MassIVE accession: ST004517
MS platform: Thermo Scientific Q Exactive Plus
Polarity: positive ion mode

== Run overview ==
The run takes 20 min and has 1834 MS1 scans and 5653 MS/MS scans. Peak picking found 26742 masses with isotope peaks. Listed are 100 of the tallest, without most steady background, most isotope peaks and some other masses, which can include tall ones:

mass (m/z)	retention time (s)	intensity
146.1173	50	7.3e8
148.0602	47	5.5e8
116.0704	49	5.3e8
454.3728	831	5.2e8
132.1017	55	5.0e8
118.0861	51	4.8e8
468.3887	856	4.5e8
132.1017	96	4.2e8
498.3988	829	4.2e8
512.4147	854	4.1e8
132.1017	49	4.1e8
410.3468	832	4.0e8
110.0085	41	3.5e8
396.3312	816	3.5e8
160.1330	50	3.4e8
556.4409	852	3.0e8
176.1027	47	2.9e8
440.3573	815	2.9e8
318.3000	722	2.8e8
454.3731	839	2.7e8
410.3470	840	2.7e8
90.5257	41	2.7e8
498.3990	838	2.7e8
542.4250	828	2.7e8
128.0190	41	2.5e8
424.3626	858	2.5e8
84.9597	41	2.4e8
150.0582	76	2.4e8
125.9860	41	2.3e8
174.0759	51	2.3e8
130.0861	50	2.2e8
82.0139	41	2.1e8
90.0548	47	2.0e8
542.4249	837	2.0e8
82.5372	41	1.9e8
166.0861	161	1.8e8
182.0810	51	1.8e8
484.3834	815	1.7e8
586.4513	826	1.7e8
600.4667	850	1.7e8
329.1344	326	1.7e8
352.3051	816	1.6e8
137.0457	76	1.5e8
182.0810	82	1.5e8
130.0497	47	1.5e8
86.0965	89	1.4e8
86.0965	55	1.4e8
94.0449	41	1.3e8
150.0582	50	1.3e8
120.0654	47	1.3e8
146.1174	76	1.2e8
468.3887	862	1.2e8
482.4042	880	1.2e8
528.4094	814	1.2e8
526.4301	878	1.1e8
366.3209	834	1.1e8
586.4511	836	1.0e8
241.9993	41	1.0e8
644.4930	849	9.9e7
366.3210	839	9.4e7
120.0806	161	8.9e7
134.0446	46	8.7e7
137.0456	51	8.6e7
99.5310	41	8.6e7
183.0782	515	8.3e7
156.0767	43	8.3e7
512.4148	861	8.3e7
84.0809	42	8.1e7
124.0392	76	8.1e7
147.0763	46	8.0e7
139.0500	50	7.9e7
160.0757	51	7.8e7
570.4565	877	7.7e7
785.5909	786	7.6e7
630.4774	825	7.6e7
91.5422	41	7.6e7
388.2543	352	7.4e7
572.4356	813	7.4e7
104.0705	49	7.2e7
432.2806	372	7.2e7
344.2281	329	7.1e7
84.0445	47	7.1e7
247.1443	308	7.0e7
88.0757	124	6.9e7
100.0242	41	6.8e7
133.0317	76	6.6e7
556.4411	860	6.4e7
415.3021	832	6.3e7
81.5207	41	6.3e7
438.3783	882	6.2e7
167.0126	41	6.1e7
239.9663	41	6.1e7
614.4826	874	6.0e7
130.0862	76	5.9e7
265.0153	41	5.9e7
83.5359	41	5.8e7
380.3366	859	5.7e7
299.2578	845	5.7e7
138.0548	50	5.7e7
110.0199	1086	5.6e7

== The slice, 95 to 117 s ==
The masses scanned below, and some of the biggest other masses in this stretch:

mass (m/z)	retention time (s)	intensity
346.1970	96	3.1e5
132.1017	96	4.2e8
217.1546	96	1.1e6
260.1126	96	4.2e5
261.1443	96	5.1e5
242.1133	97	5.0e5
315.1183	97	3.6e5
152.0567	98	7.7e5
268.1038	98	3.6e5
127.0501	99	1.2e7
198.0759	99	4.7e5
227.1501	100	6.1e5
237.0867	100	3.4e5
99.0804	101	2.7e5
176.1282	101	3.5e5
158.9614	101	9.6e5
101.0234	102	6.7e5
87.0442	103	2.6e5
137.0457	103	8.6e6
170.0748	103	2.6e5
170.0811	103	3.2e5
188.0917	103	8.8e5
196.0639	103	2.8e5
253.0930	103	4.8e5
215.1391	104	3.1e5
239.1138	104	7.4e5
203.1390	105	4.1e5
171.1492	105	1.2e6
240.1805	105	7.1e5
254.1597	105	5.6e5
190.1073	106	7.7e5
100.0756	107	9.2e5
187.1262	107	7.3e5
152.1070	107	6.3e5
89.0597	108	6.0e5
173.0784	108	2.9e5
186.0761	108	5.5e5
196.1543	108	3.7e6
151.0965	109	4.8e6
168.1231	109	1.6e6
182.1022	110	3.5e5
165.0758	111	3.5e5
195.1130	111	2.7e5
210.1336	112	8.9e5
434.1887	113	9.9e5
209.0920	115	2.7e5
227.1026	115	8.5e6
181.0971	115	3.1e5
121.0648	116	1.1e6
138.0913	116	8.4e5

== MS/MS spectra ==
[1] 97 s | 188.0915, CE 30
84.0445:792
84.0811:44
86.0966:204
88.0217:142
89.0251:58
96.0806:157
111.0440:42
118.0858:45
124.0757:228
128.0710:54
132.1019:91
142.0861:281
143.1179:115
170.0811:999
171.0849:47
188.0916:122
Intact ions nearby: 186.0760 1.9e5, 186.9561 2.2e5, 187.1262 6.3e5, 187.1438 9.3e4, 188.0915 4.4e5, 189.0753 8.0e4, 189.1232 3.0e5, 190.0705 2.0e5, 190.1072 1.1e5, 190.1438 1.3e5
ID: Ion formula C8H14NO4+; adduct and structure open. Estimated probability 0.98. Class: Carboxylic acids and derivatives.
Annotated peaks:
  188.0916 C8H14NO4+ (precursor)
  170.0811 C8H12NO3+ loss of H2O
  142.0861 C7H12NO2+ loss of CH2O2
  132.1019 C6H14NO2+ loss of C2O2
  128.0710 C6H10NO2+ loss of C2H4O2
  124.0757 C7H10NO+ loss of CH2O2 + H2O
  118.0858 C5H12NO2+ loss of C3H2O2
  111.0440 C6H7O2+ loss of C2H7NO2
  96.0806 C6H10N+ loss of C2H4O4
  86.0966 C5H12N+
  84.0811 C5H10N+
  84.0445 C4H6NO+

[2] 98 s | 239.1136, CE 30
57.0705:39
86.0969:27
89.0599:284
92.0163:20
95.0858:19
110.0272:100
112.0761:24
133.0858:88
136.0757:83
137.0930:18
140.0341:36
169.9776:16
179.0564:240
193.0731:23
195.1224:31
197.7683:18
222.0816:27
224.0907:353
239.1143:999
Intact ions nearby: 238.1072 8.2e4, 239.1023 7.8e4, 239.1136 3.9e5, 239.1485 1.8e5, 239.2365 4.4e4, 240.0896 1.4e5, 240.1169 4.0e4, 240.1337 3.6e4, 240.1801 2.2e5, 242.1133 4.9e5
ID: Ion formula probably C10H15N4O3+. This ion alone may not settle the call. Estimated probability 0.87.
Annotated peaks:
  239.1143 C10H15N4O3+ (precursor)
  224.0907 C9H12N4O3+•
  179.0564 C7H7N4O2+ loss of C3H8O
  140.0341 C6H6NO3+ loss of C4H9N3
  136.0757 C8H10NO+
  112.0761 C6H10NO+
  95.0858 C7H11+
  89.0599 C4H9O2+
  86.0969 C5H12N+
  57.0705 C4H9+

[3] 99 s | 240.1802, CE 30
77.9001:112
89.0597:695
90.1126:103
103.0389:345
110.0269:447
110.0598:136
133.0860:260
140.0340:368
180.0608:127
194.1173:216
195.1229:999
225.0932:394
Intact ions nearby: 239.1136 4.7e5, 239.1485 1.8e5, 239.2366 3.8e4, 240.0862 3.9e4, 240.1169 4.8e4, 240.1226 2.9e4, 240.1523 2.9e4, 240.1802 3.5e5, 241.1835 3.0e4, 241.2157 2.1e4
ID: Likely formula C10H22O5 ([M+NH4]+, ion C10H26NO5+). Estimated probability 0.88. Class: Organooxygen compounds. A better scan would help confirm this.
Structure candidates for C10H22O5 [M+NH4]+, most likely first:
  3,6,9,12-Tetraoxatetradecan-1-ol, CCOCCOCCOCCOCCO: 39%
  other: 61%
Annotated peaks:
  195.1229 C8H19O5+ loss of C2H7N
  103.0389 C4H7O3+
  89.0597 C4H9O2+

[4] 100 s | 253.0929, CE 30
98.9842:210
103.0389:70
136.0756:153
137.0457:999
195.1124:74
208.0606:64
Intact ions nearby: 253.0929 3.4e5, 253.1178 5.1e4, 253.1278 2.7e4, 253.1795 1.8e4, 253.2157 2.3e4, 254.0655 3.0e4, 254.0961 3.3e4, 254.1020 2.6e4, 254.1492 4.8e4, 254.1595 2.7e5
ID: Likely formula C10H12N4O4 ([M+H]+, ion C10H13N4O4+). Estimated probability 0.98.
Annotated peaks:
  137.0457 C5H5N4O+
  136.0756 C8H10NO+
  103.0389 C4H7O3+

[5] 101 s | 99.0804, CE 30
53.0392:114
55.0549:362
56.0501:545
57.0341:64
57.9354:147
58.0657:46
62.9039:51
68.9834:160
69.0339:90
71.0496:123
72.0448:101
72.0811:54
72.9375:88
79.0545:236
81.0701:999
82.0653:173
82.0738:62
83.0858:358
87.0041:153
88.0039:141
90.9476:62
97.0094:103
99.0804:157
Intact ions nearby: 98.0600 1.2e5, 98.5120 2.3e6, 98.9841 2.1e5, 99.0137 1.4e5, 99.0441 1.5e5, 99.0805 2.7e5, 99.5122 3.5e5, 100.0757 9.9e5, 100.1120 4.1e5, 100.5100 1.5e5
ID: Likely formula C6H10O ([M+H]+, ion C6H11O+). The spectrum may be mixed.

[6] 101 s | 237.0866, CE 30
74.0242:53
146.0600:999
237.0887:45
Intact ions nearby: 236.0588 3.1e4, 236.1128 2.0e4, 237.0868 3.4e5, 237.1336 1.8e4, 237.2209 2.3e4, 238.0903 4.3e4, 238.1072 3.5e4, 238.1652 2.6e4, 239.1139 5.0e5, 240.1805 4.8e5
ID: Ion formula C11H13N2O4+; adduct and structure open. Estimated probability 0.99.
Structure candidates for C11H12N2O4 [M+H]+, most likely first:
  3-(3-hydroxy-2-oxo-2,3-dihydro-1H-indol-3-yl)-alanine, NC(CC1(O)C(=O)Nc2ccccc21)C(=O)O: 34%
  O=C(O)C(Cc1c[nH]c2ccc(O)cc12)NO: 6%
  Formylkynurenine, NC(CC(=O)c1ccccc1NC=O)C(=O)O: 4%
  other: 56%
Annotated peaks:
  237.0887 C11H13N2O4+ (precursor)
  146.0600 C9H8NO+ loss of C2H5NO3
  74.0242 C2H4NO2+

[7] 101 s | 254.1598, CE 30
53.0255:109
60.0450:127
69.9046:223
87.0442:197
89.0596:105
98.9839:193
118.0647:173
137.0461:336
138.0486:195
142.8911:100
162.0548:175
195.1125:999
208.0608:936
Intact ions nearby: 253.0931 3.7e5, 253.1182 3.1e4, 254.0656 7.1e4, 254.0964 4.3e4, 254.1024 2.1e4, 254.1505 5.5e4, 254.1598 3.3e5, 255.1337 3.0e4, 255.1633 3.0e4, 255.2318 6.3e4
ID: Likely formula C11H19N5O2 ([M+H]+, ion C11H20N5O2+). Estimated probability 0.89. Class: Carboxylic acids and derivatives. A better scan would help confirm this.
Structure candidates for C11H19N5O2 [M+H]+, most likely first:
  Verpacamide A, NC(N)=NCCCC1NC(=O)C2CCCN2C1=O: 41%
  other: 59%
Annotated peaks:
  195.1125 C10H15N2O2+ loss of CH5N3
  137.0461 C5H5N4O+
  118.0647 C8H8N+
  87.0442 C4H7O2+
  60.0450 C2H6NO+

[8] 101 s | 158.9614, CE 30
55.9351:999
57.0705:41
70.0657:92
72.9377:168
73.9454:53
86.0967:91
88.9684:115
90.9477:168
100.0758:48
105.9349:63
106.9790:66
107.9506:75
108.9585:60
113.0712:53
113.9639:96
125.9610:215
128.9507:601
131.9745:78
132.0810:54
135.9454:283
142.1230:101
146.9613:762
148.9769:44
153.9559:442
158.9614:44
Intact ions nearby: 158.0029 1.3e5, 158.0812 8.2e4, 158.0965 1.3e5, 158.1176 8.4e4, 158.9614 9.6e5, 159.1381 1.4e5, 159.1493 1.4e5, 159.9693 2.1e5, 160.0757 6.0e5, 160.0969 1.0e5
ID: Reads as salt cluster ion. Estimated probability 0.80.

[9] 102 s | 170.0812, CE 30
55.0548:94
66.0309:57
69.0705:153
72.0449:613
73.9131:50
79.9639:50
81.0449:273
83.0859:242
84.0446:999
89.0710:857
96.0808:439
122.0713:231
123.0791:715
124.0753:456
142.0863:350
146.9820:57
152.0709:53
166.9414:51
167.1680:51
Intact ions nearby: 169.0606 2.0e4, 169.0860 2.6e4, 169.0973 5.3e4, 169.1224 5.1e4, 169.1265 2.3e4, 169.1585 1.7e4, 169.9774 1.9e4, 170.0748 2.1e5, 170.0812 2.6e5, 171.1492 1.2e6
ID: Appears at about the same time as scan 1, which has this ion among its fragments, so it may be a piece formed before the scan. From this scan alone: Precursor loses CO to 142.0863, CH2O2 to 124.0753, C2H2O3 to 96.0808. Fragments with one fitting formula: 152.0709 C8H10NO2+, 142.0863 C7H12NO2+, 122.0713 C6H8N3+, 96.0808 C6H10N+, 89.0710 C3H9N2O+, 84.0446 C4H6NO+, 83.0859 C6H11+, 72.0449 C3H6NO+, 69.0705 C5H9+, 55.0548 C4H7+. Often a marker: 84.0446 (glutamate or glutamine fragment); isomers are possible. Formula: undetermined. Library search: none. The spectrum may be mixed.

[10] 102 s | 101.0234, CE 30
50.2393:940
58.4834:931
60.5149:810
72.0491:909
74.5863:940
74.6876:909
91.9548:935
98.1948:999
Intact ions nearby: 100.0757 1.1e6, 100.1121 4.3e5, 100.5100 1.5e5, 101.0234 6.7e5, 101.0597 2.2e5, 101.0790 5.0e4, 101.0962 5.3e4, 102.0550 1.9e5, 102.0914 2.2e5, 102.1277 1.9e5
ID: Ion formula probably C4H5O3+. May be an in-source fragment. Much of the strong signal is not assigned to this ion.

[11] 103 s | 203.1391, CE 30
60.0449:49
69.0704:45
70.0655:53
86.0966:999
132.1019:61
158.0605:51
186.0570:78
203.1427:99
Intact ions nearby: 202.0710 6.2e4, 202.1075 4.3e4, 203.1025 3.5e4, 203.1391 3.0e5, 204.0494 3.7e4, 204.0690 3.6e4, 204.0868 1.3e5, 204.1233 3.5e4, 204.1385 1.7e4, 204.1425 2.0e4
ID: Likely formula C9H18N2O3 ([M+H]+, ion C9H19N2O3+). Estimated probability 0.95. Class: Carboxylic acids and derivatives.
Structure candidates for C9H18N2O3 [M+H]+, most likely first:
  Ala-Ile, CCC(C)C(NC(=O)C(C)N)C(=O)O: 23%
  Ala-Leu, CC(C)CC(NC(=O)C(C)N)C(=O)O: 4%
  other: 73%
Annotated peaks:
  132.1019 C6H14NO2+ loss of C3H5NO
  86.0966 C5H12N+
  70.0655 C4H8N+
  69.0704 C5H9+
  60.0449 C2H6NO+

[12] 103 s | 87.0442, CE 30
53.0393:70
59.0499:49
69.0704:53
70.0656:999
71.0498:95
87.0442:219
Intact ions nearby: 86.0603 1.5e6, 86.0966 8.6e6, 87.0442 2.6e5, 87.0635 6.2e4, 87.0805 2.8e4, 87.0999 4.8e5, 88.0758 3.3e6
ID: Fragments with one fitting formula: 71.0498 C4H7O+, 53.0393 C4H5+. Formula: undetermined. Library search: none. The spectrum may be mixed.

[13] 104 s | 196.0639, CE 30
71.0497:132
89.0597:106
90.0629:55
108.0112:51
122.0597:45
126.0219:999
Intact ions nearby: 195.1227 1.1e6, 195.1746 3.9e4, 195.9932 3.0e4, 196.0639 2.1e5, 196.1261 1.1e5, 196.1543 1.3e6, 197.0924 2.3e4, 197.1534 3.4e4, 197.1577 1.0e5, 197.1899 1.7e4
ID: Likely formula C6H13NO4S ([M+H]+, ion C6H14NO4S+). Estimated probability 0.97.
Structure candidates for C6H13NO4S [M+H]+, most likely first:
  2-(butanoylamino)ethanesulfonic acid, CCCC(=O)NCCS(=O)(=O)O (in silico): 14%
  other: 86%
Annotated peaks:
  126.0219 C2H8NO3S+ loss of C4H6O
  108.0112 C2H6NO2S+ loss of C4H8O2
  89.0597 C4H9O2+
  71.0497 C4H7O+

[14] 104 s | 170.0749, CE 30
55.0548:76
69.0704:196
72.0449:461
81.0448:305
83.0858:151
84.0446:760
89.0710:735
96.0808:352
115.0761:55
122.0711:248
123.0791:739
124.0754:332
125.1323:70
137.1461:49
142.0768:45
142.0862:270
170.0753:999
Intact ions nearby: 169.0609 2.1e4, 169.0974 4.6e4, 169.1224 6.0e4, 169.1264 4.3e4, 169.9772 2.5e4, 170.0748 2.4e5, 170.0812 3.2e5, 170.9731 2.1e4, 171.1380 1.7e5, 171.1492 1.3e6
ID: Ion formula probably C7H12N3S+. The call may need more than this one scan. The spectrum may be mixed.

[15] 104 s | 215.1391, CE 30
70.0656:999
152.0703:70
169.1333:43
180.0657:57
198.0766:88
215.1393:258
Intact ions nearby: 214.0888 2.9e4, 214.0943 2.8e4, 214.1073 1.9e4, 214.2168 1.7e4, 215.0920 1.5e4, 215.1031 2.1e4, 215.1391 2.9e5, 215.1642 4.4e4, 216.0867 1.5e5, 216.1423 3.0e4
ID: Likely formula C10H18N2O3 ([M+H]+, ion C10H19N2O3+). Estimated probability 0.97. Class: Carboxylic acids and derivatives.
Structure candidates for C10H18N2O3 [M+H]+, most likely first:
  H-Pro-Val-OH, CC(C)C(NC(=O)C1CCCN1)C(=O)O: 16%
  other: 84%
Annotated peaks:
  215.1393 C10H19N2O3+ (precursor)
  169.1333 C9H17N2O+ loss of CH2O2
  152.0703 C8H10NO2+
  70.0656 C4H8N+

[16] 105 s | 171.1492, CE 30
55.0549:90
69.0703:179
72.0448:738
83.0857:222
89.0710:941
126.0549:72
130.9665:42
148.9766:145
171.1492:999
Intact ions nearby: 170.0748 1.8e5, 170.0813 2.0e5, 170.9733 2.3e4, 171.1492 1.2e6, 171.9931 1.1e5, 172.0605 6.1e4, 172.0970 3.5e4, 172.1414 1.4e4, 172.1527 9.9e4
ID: Likely formula C9H18N2O ([M+H]+, ion C9H19N2O+). Estimated probability 0.88.
Structure candidates for C9H18N2O [M+H]+, most likely first:
  3-Cyclohexyl-1,1-dimethylurea, CN(C)C(=O)NC1CCCCC1: 27%
  other: 73%
Annotated peaks:
  171.1492 C9H19N2O+ (precursor)
  89.0710 C3H9N2O+ loss of C6H10
  83.0857 C6H11+ loss of C3H8N2O
  72.0448 C3H6NO+ loss of C6H13N
  69.0703 C5H9+
  55.0549 C4H7+

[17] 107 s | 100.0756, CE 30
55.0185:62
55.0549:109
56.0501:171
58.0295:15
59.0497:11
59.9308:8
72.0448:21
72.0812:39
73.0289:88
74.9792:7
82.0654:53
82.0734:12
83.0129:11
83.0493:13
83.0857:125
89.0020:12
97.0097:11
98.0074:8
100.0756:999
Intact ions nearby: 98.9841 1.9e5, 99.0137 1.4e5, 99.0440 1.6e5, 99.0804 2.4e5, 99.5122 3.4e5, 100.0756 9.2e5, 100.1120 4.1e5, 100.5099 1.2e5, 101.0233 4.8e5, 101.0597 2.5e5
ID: Ion formula C5H10NO+; adduct and structure open. Estimated probability 1.00.
Structure candidates for C5H11NO2 [M+H-H2O]+, most likely first:
  5-aminopentanoate, NCCCCC(=O)O: 12%
  other: 88%
Annotated peaks:
  100.0756 C5H10NO+ (precursor)
  83.0493 C5H7O+ loss of NH3
  82.0654 C5H8N+ loss of H2O
  72.0812 C4H10N+ loss of CO
  72.0448 C3H6NO+ loss of C2H4
  59.0497 C3H7O+ loss of C2H3N
  58.0295 C2H4NO+ loss of C3H6
  56.0501 C3H6N+ loss of C2H4O
  55.0549 C4H7+ loss of CH3NO
  55.0185 C3H3O+ loss of C2H7N

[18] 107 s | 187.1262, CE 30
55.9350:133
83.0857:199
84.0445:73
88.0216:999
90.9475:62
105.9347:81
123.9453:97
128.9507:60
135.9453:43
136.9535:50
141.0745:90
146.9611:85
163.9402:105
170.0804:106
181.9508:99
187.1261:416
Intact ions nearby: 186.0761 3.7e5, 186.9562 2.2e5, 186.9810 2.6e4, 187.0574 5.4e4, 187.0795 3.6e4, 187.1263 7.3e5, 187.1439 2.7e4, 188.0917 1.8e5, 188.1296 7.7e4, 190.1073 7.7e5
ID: [M+H]+ of C9H18N2S; a weak lead is 3-cyclohexyl-1,1-dimethylthiourea, CN(C)C(=S)NC1CCCCC1 or something close to it. Estimated probability 0.52.
Structure candidates for C9H18N2S [M+H]+, most likely first:
  3-cyclohexyl-1,1-dimethylthiourea, CN(C)C(=S)NC1CCCCC1: 34%
  other: 66%
Annotated peaks:
  187.1261 C9H19N2S+ (precursor)
  88.0216 C3H6NS+ loss of C6H13N
  83.0857 C6H11+

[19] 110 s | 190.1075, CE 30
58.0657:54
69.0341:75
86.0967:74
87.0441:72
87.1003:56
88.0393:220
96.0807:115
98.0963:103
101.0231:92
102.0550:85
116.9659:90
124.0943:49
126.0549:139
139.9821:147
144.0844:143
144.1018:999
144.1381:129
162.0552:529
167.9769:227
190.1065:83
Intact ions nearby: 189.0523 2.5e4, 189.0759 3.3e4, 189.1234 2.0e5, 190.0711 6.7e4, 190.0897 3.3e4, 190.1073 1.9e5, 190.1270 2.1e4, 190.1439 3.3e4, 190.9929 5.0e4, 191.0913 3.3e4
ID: Ion formula probably C8H16NO4+. The call may need more than this one scan. Estimated probability 0.80.
Annotated peaks:
  190.1065 C8H16NO4+ (precursor)
  144.1018 C7H14NO2+ loss of CH2O2
  126.0549 C6H8NO2+
  102.0550 C4H8NO2+ loss of C4H8O2
  101.0231 C4H5O3+ loss of C4H11NO
  98.0963 C6H12N+ loss of C2H4O4
  96.0807 C6H10N+ loss of C2H6O4
  88.0393 C3H6NO2+
  87.0441 C4H7O2+
  86.0967 C5H12N+
  69.0341 C4H5O+
  58.0657 C3H8N+

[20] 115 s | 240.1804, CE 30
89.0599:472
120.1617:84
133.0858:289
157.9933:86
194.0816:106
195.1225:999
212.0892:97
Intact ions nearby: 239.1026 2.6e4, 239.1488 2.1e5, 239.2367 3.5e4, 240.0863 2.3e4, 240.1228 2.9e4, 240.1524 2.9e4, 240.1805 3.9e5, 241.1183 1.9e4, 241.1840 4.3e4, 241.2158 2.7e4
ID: Likely 3,6,9,12-Tetraoxatetradecan-1-ol, CCOCCOCCOCCOCCO (C10H22O5, [M+NH4]+). Estimated probability 0.71.
Structure candidates for C10H22O5 [M+NH4]+, most likely first:
  3,6,9,12-Tetraoxatetradecan-1-ol, CCOCCOCCOCCOCCO: 71%
  other: 29%
Annotated peaks:
  195.1225 C8H19O5+ loss of C2H7N
  89.0599 C4H9O2+

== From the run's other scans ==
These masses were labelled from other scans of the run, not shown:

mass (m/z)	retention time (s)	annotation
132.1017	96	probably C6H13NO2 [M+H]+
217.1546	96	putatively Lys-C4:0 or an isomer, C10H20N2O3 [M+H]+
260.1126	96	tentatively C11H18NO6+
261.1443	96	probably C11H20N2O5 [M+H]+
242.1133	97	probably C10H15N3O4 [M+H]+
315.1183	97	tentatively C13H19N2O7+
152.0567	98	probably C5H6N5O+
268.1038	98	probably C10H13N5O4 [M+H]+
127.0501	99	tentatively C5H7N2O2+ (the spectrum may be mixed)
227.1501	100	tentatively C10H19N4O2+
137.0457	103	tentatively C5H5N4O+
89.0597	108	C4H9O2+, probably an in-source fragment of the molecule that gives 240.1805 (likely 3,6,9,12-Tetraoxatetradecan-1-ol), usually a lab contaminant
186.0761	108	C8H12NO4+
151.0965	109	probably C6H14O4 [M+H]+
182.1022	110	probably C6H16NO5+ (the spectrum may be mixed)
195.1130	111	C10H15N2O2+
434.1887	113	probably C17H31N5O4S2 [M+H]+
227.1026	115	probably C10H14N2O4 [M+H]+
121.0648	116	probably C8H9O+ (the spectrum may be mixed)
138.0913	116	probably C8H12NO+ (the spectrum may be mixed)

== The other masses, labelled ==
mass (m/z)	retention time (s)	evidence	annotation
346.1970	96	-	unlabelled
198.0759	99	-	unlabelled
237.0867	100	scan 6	C11H13N2O4+
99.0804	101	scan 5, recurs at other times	probably C6H10O [M+H]+ (the spectrum may be mixed) (perhaps background, or a peak's tail)
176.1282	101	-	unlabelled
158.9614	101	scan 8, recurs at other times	probably a salt cluster ion (perhaps background, or a peak's tail)
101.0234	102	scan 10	tentatively C4H5O3+ (the spectrum may be mixed)
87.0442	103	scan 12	unlabelled
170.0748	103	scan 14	tentatively C7H12N3S+ (the spectrum may be mixed)
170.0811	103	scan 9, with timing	probably an in-source fragment of the molecule that gives 188.0917 (C8H14NO4+)
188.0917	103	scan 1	C8H14NO4+
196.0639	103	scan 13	probably C6H13NO4S [M+H]+
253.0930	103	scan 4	probably C10H12N4O4 [M+H]+
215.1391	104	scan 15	probably C10H18N2O3 [M+H]+
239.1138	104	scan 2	tentatively C10H15N4O3+
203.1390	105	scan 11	probably C9H18N2O3 [M+H]+
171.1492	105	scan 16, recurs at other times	probably C9H18N2O [M+H]+ (perhaps background, or a peak's tail)
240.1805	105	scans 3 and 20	likely 3,6,9,12-Tetraoxatetradecan-1-ol, C10H22O5 [M+NH4]+, usually a lab contaminant
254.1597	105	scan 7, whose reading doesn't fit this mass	unlabelled
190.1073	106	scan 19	tentatively C8H16NO4+
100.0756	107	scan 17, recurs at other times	C5H10NO+ (perhaps background, or a peak's tail)
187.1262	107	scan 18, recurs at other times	tentatively 3-cyclohexyl-1,1-dimethylthiourea or an isomer, C9H18N2S [M+H]+ (perhaps background, or a peak's tail)
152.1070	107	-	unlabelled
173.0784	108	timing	probably [M+Na]+ of the molecule that gives 151.0965 (C6H14O4)
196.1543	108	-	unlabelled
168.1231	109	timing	probably [M+NH4]+ of the molecule that gives 151.0965 (C6H14O4)
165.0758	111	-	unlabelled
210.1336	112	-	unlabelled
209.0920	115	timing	probably [M+H-H2O]+ of the molecule that gives 227.1026 (C10H14N2O4)
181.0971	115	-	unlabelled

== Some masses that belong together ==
- At 105 s, 2 masses probably come from one molecule, likely 3,6,9,12-Tetraoxatetradecan-1-ol (C10H22O5), usually a lab contaminant: 240.1805 [M+NH4]+ and 89.0597 fragment.
- At 109 s, 3 masses probably come from one molecule, C6H14O4: 151.0965 [M+H]+, 173.0784 [M+Na]+ and 168.1231 [M+NH4]+.
- At 115 s, 2 masses probably come from one molecule, C10H14N2O4: 227.1026 [M+H]+ and 209.0920 [M+H-H2O]+.